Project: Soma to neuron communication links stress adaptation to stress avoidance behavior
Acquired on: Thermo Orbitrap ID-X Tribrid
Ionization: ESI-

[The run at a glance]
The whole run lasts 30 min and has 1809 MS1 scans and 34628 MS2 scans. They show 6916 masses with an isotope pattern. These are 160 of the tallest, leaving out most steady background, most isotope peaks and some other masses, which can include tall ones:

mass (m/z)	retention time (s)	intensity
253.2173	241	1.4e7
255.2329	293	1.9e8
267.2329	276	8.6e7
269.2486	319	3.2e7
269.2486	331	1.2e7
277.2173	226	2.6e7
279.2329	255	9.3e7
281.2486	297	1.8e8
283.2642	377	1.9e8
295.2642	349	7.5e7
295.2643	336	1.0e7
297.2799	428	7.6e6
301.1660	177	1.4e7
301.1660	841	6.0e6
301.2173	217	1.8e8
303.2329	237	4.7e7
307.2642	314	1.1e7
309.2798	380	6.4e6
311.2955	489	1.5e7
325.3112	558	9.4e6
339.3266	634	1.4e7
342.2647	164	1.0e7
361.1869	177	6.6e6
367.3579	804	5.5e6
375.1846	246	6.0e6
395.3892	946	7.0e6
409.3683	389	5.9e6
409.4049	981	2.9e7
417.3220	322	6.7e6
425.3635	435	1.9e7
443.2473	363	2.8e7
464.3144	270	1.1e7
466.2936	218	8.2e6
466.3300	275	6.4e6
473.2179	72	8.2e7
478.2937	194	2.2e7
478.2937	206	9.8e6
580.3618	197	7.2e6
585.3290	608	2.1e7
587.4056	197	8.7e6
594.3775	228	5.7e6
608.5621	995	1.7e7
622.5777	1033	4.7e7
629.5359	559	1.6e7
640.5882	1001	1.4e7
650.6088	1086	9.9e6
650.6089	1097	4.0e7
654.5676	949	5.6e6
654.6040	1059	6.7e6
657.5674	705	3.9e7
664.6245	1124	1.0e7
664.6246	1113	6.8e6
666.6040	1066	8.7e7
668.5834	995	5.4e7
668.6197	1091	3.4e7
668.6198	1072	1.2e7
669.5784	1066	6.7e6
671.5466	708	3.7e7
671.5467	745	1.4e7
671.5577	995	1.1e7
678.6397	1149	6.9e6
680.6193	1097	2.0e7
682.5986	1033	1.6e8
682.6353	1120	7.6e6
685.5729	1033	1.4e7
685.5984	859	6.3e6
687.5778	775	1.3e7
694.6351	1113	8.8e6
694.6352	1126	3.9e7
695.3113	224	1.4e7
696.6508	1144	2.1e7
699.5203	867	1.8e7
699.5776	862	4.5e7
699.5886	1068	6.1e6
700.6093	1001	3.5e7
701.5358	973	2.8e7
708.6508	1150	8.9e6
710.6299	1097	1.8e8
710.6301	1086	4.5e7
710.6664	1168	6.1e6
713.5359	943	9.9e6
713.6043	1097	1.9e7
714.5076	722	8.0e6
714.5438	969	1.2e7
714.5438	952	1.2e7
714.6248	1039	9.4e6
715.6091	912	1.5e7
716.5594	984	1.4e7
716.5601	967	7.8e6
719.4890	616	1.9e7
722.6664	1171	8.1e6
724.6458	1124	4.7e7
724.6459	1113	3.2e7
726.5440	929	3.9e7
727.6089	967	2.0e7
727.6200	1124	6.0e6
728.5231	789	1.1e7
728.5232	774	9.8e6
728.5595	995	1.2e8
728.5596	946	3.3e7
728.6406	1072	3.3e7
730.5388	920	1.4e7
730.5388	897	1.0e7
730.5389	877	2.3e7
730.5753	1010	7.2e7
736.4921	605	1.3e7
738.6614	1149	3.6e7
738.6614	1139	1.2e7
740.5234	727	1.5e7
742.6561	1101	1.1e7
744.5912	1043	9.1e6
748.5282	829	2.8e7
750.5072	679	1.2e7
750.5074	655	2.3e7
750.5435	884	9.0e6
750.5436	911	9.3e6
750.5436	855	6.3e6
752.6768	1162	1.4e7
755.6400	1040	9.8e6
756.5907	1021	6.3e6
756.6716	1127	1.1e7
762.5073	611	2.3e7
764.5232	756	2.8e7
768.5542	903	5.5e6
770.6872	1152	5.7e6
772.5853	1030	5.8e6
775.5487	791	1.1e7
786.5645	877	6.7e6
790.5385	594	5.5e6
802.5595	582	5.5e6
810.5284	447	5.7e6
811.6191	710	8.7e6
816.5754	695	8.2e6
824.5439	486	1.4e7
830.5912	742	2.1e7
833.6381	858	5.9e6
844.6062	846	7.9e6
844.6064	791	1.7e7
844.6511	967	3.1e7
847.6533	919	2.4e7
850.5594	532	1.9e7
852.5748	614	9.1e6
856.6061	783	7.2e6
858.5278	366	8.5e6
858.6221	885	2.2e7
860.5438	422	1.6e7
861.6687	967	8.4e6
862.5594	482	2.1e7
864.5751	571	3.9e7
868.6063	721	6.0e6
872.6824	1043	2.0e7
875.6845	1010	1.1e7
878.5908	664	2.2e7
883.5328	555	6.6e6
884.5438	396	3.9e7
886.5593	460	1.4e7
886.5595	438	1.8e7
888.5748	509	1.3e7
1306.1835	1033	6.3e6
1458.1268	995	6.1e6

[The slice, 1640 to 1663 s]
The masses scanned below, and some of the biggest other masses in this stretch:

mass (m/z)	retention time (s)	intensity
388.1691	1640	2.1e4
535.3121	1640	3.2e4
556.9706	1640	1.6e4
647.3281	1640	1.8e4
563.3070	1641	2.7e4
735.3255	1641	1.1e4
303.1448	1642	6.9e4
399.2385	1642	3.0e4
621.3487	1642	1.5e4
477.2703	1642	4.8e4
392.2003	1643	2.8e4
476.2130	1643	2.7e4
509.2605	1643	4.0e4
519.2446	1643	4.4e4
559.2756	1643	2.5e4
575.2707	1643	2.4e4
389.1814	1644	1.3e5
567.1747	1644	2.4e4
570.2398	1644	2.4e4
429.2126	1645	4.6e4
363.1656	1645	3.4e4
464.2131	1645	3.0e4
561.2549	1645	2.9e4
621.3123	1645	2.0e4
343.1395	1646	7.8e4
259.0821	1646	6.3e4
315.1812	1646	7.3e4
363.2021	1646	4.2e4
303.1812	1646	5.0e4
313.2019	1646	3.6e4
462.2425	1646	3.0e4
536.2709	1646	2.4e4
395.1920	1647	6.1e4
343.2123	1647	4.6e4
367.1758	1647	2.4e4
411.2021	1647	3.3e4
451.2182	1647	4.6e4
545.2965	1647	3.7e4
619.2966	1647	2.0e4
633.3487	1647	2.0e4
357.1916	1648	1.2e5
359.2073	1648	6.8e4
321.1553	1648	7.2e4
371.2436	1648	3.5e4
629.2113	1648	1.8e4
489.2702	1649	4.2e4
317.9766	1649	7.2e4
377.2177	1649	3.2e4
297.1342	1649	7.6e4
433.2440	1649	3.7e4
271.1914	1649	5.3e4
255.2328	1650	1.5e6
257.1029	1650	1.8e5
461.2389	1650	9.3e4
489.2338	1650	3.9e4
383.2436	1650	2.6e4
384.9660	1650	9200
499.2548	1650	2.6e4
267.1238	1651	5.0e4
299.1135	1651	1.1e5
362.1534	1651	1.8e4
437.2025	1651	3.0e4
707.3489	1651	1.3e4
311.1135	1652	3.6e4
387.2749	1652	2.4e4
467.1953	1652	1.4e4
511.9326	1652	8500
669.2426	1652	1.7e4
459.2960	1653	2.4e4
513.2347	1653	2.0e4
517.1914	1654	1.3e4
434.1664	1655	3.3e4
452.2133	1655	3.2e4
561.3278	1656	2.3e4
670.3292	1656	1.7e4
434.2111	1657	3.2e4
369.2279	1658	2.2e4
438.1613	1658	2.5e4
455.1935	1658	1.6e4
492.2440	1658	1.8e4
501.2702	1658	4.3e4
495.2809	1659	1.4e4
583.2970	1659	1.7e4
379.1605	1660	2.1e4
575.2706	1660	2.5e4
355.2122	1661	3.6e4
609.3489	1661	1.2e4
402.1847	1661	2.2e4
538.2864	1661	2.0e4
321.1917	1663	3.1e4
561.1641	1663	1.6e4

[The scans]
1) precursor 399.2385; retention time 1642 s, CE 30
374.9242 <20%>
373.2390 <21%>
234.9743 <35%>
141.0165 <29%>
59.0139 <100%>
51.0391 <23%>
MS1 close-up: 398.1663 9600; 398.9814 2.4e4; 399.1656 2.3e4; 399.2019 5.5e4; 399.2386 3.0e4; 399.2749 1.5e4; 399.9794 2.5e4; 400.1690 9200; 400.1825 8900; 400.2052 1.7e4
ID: Tentative composition C21H35O7-. Much of the strong signal is not assigned to this ion. The spectrum may be mixed.

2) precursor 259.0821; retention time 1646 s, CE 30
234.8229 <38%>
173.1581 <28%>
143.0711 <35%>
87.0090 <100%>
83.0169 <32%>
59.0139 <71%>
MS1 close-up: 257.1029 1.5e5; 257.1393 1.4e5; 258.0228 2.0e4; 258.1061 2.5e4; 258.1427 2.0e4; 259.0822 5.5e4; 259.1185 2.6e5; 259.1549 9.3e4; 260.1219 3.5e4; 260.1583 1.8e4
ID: The ion is C11H15O7-. Confidence 0.99.
Peak formulas, by exact mass:
  143.0711 = C7H11O3- loss of C4H4O4
  87.0090 = C3H3O3- loss of C8H12O4
  59.0139 = C2H3O2-

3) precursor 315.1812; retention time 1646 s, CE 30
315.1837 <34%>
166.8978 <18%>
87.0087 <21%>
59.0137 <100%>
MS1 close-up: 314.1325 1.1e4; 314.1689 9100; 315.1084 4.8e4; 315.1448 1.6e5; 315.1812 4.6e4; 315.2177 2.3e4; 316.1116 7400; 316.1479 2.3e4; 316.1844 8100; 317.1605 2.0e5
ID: The ion is C16H27O6-. Confidence 0.97.
Peak formulas, by exact mass:
  315.1837 = precursor
  87.0087 = C3H3O3-
  59.0137 = C2H3O2-

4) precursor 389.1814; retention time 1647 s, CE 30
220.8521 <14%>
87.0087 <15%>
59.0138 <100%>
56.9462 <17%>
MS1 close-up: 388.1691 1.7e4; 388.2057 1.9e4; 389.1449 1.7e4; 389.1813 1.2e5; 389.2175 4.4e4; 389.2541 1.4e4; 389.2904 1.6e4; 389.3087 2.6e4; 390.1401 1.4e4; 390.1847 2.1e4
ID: The ion is C18H29O9-. Confidence 0.98.
Peak formulas, by exact mass:
  87.0087 = C3H3O3-
  59.0138 = C2H3O2-

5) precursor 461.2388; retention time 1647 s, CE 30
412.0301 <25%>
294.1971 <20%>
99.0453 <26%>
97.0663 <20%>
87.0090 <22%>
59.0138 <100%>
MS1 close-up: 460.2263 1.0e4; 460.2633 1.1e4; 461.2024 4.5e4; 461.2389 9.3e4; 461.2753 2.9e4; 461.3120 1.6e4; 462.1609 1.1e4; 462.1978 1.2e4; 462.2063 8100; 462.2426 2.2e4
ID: The ion is C22H37O10-. Confidence 0.96.
Peak formulas, by exact mass:
  99.0453 = C5H7O2-
  97.0663 = C6H9O-
  87.0090 = C3H3O3-
  59.0138 = C2H3O2-

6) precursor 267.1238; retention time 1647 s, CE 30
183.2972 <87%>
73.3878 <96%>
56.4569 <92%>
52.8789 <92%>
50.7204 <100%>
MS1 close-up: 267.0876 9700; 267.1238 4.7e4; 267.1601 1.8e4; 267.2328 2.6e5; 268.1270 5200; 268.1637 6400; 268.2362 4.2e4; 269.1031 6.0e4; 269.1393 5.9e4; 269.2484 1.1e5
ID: Tentative composition C14H19O5-. This ion alone may not settle the call. The spectrum may be mixed.

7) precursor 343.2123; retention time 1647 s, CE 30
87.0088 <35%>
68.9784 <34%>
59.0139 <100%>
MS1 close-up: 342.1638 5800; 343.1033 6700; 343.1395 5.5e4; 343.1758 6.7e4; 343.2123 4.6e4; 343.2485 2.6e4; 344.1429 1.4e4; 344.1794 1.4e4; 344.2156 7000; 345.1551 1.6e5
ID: The ion is C18H31O6-. Confidence 0.97.
Peak formulas, by exact mass:
  87.0088 = C3H3O3-
  59.0139 = C2H3O2-

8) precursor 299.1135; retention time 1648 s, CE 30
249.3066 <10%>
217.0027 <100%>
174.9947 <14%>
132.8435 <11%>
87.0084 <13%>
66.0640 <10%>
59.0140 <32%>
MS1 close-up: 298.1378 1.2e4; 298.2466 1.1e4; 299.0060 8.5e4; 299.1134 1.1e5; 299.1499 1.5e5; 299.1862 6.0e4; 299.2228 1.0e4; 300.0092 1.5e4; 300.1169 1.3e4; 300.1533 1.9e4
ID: Tentative composition C14H19O7-. This ion alone may not settle the call. Much of the strong signal is not assigned to this ion. The spectrum may be mixed.

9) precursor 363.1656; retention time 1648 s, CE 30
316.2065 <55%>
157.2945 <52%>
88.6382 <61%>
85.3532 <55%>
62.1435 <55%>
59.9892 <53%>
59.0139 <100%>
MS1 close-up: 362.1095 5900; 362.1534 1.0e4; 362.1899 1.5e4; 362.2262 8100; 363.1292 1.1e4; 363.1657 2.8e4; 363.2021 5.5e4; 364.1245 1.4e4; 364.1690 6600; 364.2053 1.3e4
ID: The ion is C16H27O9-. This scan alone may not settle the call. Much of the strong signal is not assigned to this ion. The spectrum may be mixed.

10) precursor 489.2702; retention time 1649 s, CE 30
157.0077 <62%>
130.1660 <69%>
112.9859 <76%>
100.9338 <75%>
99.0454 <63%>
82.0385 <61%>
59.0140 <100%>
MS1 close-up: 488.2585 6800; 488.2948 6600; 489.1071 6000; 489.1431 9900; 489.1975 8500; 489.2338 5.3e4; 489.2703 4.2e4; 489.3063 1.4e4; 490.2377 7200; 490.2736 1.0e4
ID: Tentative composition C24H41O10-. This scan alone may not settle the call. Much of the strong signal is not assigned to this ion. The spectrum may be mixed.

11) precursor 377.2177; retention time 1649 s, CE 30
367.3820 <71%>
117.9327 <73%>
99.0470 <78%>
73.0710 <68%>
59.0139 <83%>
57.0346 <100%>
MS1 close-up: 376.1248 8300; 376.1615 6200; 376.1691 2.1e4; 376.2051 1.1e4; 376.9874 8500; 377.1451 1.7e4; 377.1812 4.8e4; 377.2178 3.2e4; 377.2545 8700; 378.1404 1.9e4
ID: Tentative composition C18H33O8-. Much of the strong signal is not assigned to this ion. The spectrum may be mixed.

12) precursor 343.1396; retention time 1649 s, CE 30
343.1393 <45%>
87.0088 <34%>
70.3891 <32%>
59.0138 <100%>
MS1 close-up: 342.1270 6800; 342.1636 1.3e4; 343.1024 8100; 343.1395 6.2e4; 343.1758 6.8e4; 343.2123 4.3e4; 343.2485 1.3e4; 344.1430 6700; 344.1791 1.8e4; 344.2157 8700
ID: The ion is C16H23O8-. Confidence 0.98. The spectrum may be mixed.
Peak formulas, by exact mass:
  343.1393 = precursor
  87.0088 = C3H3O3-
  59.0138 = C2H3O2-

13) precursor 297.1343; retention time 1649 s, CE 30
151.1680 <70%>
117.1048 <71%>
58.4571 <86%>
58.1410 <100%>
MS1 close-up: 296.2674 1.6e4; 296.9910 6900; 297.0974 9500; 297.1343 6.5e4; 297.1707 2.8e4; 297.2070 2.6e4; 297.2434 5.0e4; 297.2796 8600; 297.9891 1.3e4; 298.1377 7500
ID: Tentative composition C15H21O6-. This scan alone may not settle the call. The spectrum may be mixed.

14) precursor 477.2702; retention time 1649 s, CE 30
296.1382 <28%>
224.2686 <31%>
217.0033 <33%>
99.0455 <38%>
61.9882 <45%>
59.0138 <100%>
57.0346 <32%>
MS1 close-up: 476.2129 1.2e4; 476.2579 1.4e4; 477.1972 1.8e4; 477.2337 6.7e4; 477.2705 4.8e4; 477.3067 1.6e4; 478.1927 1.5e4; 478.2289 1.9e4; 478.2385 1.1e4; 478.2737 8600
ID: Tentative composition C23H41O10-. This ion alone may not settle the call. Confidence 0.54. The spectrum may be mixed.
Peak formulas, by exact mass:
  99.0455 = C5H7O2-
  59.0138 = C2H3O2-
  57.0346 = C3H5O-

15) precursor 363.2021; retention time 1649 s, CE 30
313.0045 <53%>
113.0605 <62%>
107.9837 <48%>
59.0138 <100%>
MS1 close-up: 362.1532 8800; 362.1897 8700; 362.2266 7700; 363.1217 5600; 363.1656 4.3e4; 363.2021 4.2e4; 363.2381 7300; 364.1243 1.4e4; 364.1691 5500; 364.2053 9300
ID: Tentative composition C17H31O8-. Confidence 0.85. The spectrum may be mixed.
Peak formulas, by exact mass:
  113.0605 = C6H9O2-
  59.0138 = C2H3O2-

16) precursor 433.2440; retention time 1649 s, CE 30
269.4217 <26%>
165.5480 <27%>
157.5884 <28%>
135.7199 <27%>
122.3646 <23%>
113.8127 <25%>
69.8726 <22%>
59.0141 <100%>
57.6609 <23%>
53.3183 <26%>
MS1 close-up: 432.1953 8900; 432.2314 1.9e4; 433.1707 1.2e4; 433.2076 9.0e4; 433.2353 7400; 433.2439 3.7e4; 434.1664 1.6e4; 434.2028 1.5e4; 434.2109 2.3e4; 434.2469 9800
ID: The ion is C21H37O9-. This ion alone may not settle the call. Much of the strong signal is not assigned to this ion. The spectrum may be mixed.

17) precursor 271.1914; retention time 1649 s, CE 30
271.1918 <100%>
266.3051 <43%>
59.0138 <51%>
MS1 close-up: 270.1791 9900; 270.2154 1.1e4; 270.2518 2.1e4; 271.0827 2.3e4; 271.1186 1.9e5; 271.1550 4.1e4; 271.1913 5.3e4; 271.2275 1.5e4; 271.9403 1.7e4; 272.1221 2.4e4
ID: The ion is C15H27O4-. This scan alone may not settle the call. Confidence 0.94. The spectrum may be mixed.
Peak formulas, by exact mass:
  271.1918 = precursor
  59.0138 = C2H3O2-

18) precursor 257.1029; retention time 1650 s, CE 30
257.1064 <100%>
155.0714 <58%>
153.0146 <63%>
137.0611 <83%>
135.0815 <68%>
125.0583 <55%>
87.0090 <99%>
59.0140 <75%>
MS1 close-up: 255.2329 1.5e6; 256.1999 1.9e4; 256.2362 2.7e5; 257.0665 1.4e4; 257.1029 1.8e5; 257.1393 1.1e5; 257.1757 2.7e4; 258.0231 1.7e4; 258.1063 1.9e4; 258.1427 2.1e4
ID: The ion is C12H17O6-. Confidence 0.92.
Peak formulas, by exact mass:
  155.0714 = C8H11O3- loss of C4H6O3
  137.0611 = C8H9O2- loss of C4H8O4
  135.0815 = C9H11O- loss of C3H6O5
  87.0090 = C3H3O3- loss of C9H14O3
  59.0140 = C2H3O2- loss of C10H14O4

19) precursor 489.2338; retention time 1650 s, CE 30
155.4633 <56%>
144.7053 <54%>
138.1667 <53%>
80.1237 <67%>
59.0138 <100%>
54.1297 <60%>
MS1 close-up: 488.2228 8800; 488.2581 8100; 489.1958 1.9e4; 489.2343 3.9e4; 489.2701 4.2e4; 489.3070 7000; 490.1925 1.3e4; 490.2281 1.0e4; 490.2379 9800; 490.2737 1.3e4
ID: Tentative composition C23H37O11-. This ion alone may not settle the call. Much of the strong signal is not assigned to this ion. The spectrum may be mixed.

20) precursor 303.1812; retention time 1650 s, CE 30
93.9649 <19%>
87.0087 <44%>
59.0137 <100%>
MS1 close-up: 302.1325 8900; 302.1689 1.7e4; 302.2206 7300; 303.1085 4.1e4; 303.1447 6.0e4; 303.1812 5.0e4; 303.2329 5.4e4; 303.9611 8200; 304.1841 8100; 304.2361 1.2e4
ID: The ion is C15H27O6-. Confidence 0.98.
Peak formulas, by exact mass:
  87.0087 = C3H3O3-
  59.0137 = C2H3O2-

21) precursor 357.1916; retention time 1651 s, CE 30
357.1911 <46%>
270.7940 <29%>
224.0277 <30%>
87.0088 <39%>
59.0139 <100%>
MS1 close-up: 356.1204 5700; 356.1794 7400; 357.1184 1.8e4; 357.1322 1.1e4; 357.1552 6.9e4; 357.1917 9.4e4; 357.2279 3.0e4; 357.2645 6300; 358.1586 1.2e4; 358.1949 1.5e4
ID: The ion is C18H29O7-. Confidence 0.93.
Peak formulas, by exact mass:
  357.1911 = precursor
  87.0088 = C3H3O3-
  59.0139 = C2H3O2-

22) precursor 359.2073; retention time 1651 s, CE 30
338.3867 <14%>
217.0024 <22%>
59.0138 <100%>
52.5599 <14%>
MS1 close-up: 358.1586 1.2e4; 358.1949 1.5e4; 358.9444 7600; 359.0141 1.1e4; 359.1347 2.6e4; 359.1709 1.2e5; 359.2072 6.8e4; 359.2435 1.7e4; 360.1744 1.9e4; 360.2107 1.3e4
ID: The ion is C18H31O7-. Confidence 0.92. The spectrum may be mixed.
Peak formulas, by exact mass:
  59.0138 = C2H3O2-

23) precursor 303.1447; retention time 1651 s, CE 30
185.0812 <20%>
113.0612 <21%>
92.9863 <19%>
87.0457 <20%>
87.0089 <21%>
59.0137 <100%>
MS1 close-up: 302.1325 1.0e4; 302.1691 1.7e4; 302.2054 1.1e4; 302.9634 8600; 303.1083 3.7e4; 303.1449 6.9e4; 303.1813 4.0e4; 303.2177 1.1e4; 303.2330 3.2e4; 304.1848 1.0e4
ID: Tentative composition C14H23O7-. Confidence 0.57. The spectrum may be mixed.
Peak formulas, by exact mass:
  185.0812 = C9H13O4- loss of C5H10O3
  113.0612 = C6H9O2- loss of C8H14O5
  87.0457 = C4H7O2-
  87.0089 = C3H3O3-
  59.0137 = C2H3O2-

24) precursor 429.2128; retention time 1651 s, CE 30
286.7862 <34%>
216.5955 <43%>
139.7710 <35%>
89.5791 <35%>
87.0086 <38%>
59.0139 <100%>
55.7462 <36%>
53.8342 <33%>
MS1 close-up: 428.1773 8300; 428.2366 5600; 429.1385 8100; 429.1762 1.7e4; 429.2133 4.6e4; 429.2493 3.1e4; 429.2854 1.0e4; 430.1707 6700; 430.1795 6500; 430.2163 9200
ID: Tentative composition C21H33O9-. Much of the strong signal is not assigned to this ion. The spectrum may be mixed.

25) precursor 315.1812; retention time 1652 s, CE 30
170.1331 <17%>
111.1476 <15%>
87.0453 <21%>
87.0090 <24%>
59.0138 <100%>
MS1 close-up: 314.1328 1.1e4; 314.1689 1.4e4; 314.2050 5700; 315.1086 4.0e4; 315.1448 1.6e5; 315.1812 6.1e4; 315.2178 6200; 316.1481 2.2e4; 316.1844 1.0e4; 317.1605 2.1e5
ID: The ion is C16H27O6-. Confidence 0.99.
Peak formulas, by exact mass:
  87.0453 = C4H7O2-
  87.0090 = C3H3O3-
  59.0138 = C2H3O2-

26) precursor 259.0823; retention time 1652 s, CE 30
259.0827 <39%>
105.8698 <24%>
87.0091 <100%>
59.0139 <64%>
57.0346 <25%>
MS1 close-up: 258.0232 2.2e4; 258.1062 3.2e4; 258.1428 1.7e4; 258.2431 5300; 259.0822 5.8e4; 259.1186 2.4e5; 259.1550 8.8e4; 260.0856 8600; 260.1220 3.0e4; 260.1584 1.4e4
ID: The ion is C11H15O7-. Confidence 0.92.
Peak formulas, by exact mass:
  259.0827 = precursor
  87.0091 = C3H3O3- loss of C8H12O4
  59.0139 = C2H3O2-
  57.0346 = C3H5O-
Ranked candidates for C11H16O7 [M-H]-:
  CC(=O)C1(O)OC(C)C(O)(C(C)=O)C1(O)C(C)=O: 0.26
  CC(=O)OC1C(C)OC(O)(C(C)=O)C1(O)C(C)=O: 0.09
  CC(=CC=O)COC1OC(CO)C(O)C(=O)C1O (in silico): 0.03
  other: 0.62

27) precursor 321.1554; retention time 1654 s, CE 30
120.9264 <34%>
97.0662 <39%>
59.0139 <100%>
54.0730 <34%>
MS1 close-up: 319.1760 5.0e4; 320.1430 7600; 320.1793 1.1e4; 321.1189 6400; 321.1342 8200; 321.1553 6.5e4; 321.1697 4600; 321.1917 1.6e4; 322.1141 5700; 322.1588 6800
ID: The ion is C14H25O8-. Confidence 0.91.
Peak formulas, by exact mass:
  97.0662 = C6H9O-
  59.0139 = C2H3O2-

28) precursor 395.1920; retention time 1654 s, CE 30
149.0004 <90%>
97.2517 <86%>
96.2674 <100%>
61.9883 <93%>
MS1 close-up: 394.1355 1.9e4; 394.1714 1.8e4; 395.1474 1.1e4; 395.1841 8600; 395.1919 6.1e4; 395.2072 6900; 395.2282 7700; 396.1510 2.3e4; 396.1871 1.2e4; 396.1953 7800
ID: Tentative composition C17H31O10-. This ion alone may not settle the call. Much of the strong signal is not assigned to this ion.

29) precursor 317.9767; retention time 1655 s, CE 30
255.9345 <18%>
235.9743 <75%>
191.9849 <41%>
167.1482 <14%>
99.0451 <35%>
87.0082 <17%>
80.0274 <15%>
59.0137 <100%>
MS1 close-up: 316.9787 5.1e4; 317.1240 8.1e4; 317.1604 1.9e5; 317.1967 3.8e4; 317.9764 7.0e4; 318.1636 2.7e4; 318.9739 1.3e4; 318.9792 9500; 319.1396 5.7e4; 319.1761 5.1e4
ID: Likely salt cluster ion: C6H11NO8PNaK-. This scan alone may not settle the call. Confidence 0.93. The spectrum may be mixed.

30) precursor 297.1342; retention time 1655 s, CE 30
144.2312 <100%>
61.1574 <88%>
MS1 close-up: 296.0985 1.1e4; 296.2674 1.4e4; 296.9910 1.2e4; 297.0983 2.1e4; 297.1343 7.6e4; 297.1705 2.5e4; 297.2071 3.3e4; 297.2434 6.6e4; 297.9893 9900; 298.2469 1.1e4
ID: Tentative composition C15H21O6-. This scan alone may not settle the call. The spectrum may be mixed.

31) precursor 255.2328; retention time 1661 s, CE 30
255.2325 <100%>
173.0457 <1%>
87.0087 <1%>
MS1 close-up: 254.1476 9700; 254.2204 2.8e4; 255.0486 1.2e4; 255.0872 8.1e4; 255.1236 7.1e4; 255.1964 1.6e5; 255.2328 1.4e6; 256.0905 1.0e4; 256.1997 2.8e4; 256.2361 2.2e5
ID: Tentative composition C16H31O2-. This scan alone may not settle the call.

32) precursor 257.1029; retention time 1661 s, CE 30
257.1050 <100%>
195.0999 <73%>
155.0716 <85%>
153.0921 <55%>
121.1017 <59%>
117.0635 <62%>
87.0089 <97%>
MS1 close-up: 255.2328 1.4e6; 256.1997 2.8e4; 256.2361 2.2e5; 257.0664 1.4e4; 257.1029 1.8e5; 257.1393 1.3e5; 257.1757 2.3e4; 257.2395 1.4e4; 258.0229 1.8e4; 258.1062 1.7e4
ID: The ion is C12H17O6-. Confidence 0.98.
Peak formulas, by exact mass:
  257.1050 = precursor
  155.0716 = C8H11O3- loss of C4H6O3
  153.0921 = C9H13O2- loss of C3H4O4
  121.1017 = C9H13- loss of C3H4O6
  87.0089 = C3H3O3- loss of C9H14O3

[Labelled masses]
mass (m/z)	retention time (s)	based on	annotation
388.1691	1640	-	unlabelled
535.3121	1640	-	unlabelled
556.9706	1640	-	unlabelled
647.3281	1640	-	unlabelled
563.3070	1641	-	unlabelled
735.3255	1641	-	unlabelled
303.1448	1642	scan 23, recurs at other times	tentatively C14H23O7- (the spectrum may be mixed) (perhaps background, or a peak's tail)
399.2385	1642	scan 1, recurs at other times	tentatively C21H35O7- (the spectrum may be mixed) (perhaps background, or a peak's tail)
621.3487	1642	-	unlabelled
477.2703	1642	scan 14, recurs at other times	tentatively C23H41O10- (the spectrum may be mixed) (perhaps background, or a peak's tail)
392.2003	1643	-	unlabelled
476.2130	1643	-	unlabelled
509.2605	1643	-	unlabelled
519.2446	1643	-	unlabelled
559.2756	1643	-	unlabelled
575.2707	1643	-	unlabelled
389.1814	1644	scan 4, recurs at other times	C18H29O9- (perhaps background, or a peak's tail)
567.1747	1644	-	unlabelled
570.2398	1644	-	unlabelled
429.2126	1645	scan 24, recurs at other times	tentatively C21H33O9- (the spectrum may be mixed) (perhaps background, or a peak's tail)
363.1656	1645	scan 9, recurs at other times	probably C16H27O9- (the spectrum may be mixed) (perhaps background, or a peak's tail)
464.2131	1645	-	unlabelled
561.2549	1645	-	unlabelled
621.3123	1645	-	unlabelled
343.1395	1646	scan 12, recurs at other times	C16H23O8- (the spectrum may be mixed) (perhaps background, or a peak's tail)
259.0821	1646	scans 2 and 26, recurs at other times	C11H15O7- (perhaps background, or a peak's tail)
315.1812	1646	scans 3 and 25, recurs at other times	C16H27O6- (perhaps background, or a peak's tail)
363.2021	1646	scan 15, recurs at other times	tentatively C17H31O8- (the spectrum may be mixed) (perhaps background, or a peak's tail)
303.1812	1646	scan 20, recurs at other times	C15H27O6- (perhaps background, or a peak's tail)
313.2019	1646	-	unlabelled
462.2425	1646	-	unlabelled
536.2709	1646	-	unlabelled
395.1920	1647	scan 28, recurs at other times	tentatively C17H31O10- (the spectrum may be mixed) (perhaps background, or a peak's tail)
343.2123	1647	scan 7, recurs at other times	C18H31O6- (perhaps background, or a peak's tail)
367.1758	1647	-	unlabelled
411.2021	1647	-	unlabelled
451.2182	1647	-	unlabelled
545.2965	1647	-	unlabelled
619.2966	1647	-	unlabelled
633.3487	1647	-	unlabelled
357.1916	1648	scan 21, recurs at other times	C18H29O7- (perhaps background, or a peak's tail)
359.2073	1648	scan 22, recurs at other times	C18H31O7- (the spectrum may be mixed) (perhaps background, or a peak's tail)
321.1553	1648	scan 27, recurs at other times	C14H25O8- (perhaps background, or a peak's tail)
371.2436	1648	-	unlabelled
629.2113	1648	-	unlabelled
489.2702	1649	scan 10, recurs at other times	tentatively C24H41O10- (the spectrum may be mixed) (perhaps background, or a peak's tail)
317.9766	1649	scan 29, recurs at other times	probably a salt cluster ion (perhaps background, or a peak's tail)
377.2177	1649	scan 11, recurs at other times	tentatively C18H33O8- (the spectrum may be mixed) (perhaps background, or a peak's tail)
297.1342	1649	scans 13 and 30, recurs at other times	tentatively C15H21O6- (the spectrum may be mixed) (perhaps background, or a peak's tail)
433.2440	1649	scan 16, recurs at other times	probably C21H37O9- (the spectrum may be mixed) (perhaps background, or a peak's tail)
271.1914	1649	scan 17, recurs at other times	probably C15H27O4- (the spectrum may be mixed) (perhaps background, or a peak's tail)
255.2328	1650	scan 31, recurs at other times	tentatively C16H31O2- (perhaps background, or a peak's tail)
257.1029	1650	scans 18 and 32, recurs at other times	C12H17O6- (perhaps background, or a peak's tail)
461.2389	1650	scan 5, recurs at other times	C22H37O10- (perhaps background, or a peak's tail)
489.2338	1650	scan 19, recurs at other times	tentatively C23H37O11- (the spectrum may be mixed) (perhaps background, or a peak's tail)
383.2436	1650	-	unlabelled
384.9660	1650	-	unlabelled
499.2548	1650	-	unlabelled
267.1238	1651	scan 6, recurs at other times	tentatively C14H19O5- (the spectrum may be mixed) (perhaps background, or a peak's tail)
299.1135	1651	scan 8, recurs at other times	tentatively C14H19O7- (the spectrum may be mixed) (perhaps background, or a peak's tail)
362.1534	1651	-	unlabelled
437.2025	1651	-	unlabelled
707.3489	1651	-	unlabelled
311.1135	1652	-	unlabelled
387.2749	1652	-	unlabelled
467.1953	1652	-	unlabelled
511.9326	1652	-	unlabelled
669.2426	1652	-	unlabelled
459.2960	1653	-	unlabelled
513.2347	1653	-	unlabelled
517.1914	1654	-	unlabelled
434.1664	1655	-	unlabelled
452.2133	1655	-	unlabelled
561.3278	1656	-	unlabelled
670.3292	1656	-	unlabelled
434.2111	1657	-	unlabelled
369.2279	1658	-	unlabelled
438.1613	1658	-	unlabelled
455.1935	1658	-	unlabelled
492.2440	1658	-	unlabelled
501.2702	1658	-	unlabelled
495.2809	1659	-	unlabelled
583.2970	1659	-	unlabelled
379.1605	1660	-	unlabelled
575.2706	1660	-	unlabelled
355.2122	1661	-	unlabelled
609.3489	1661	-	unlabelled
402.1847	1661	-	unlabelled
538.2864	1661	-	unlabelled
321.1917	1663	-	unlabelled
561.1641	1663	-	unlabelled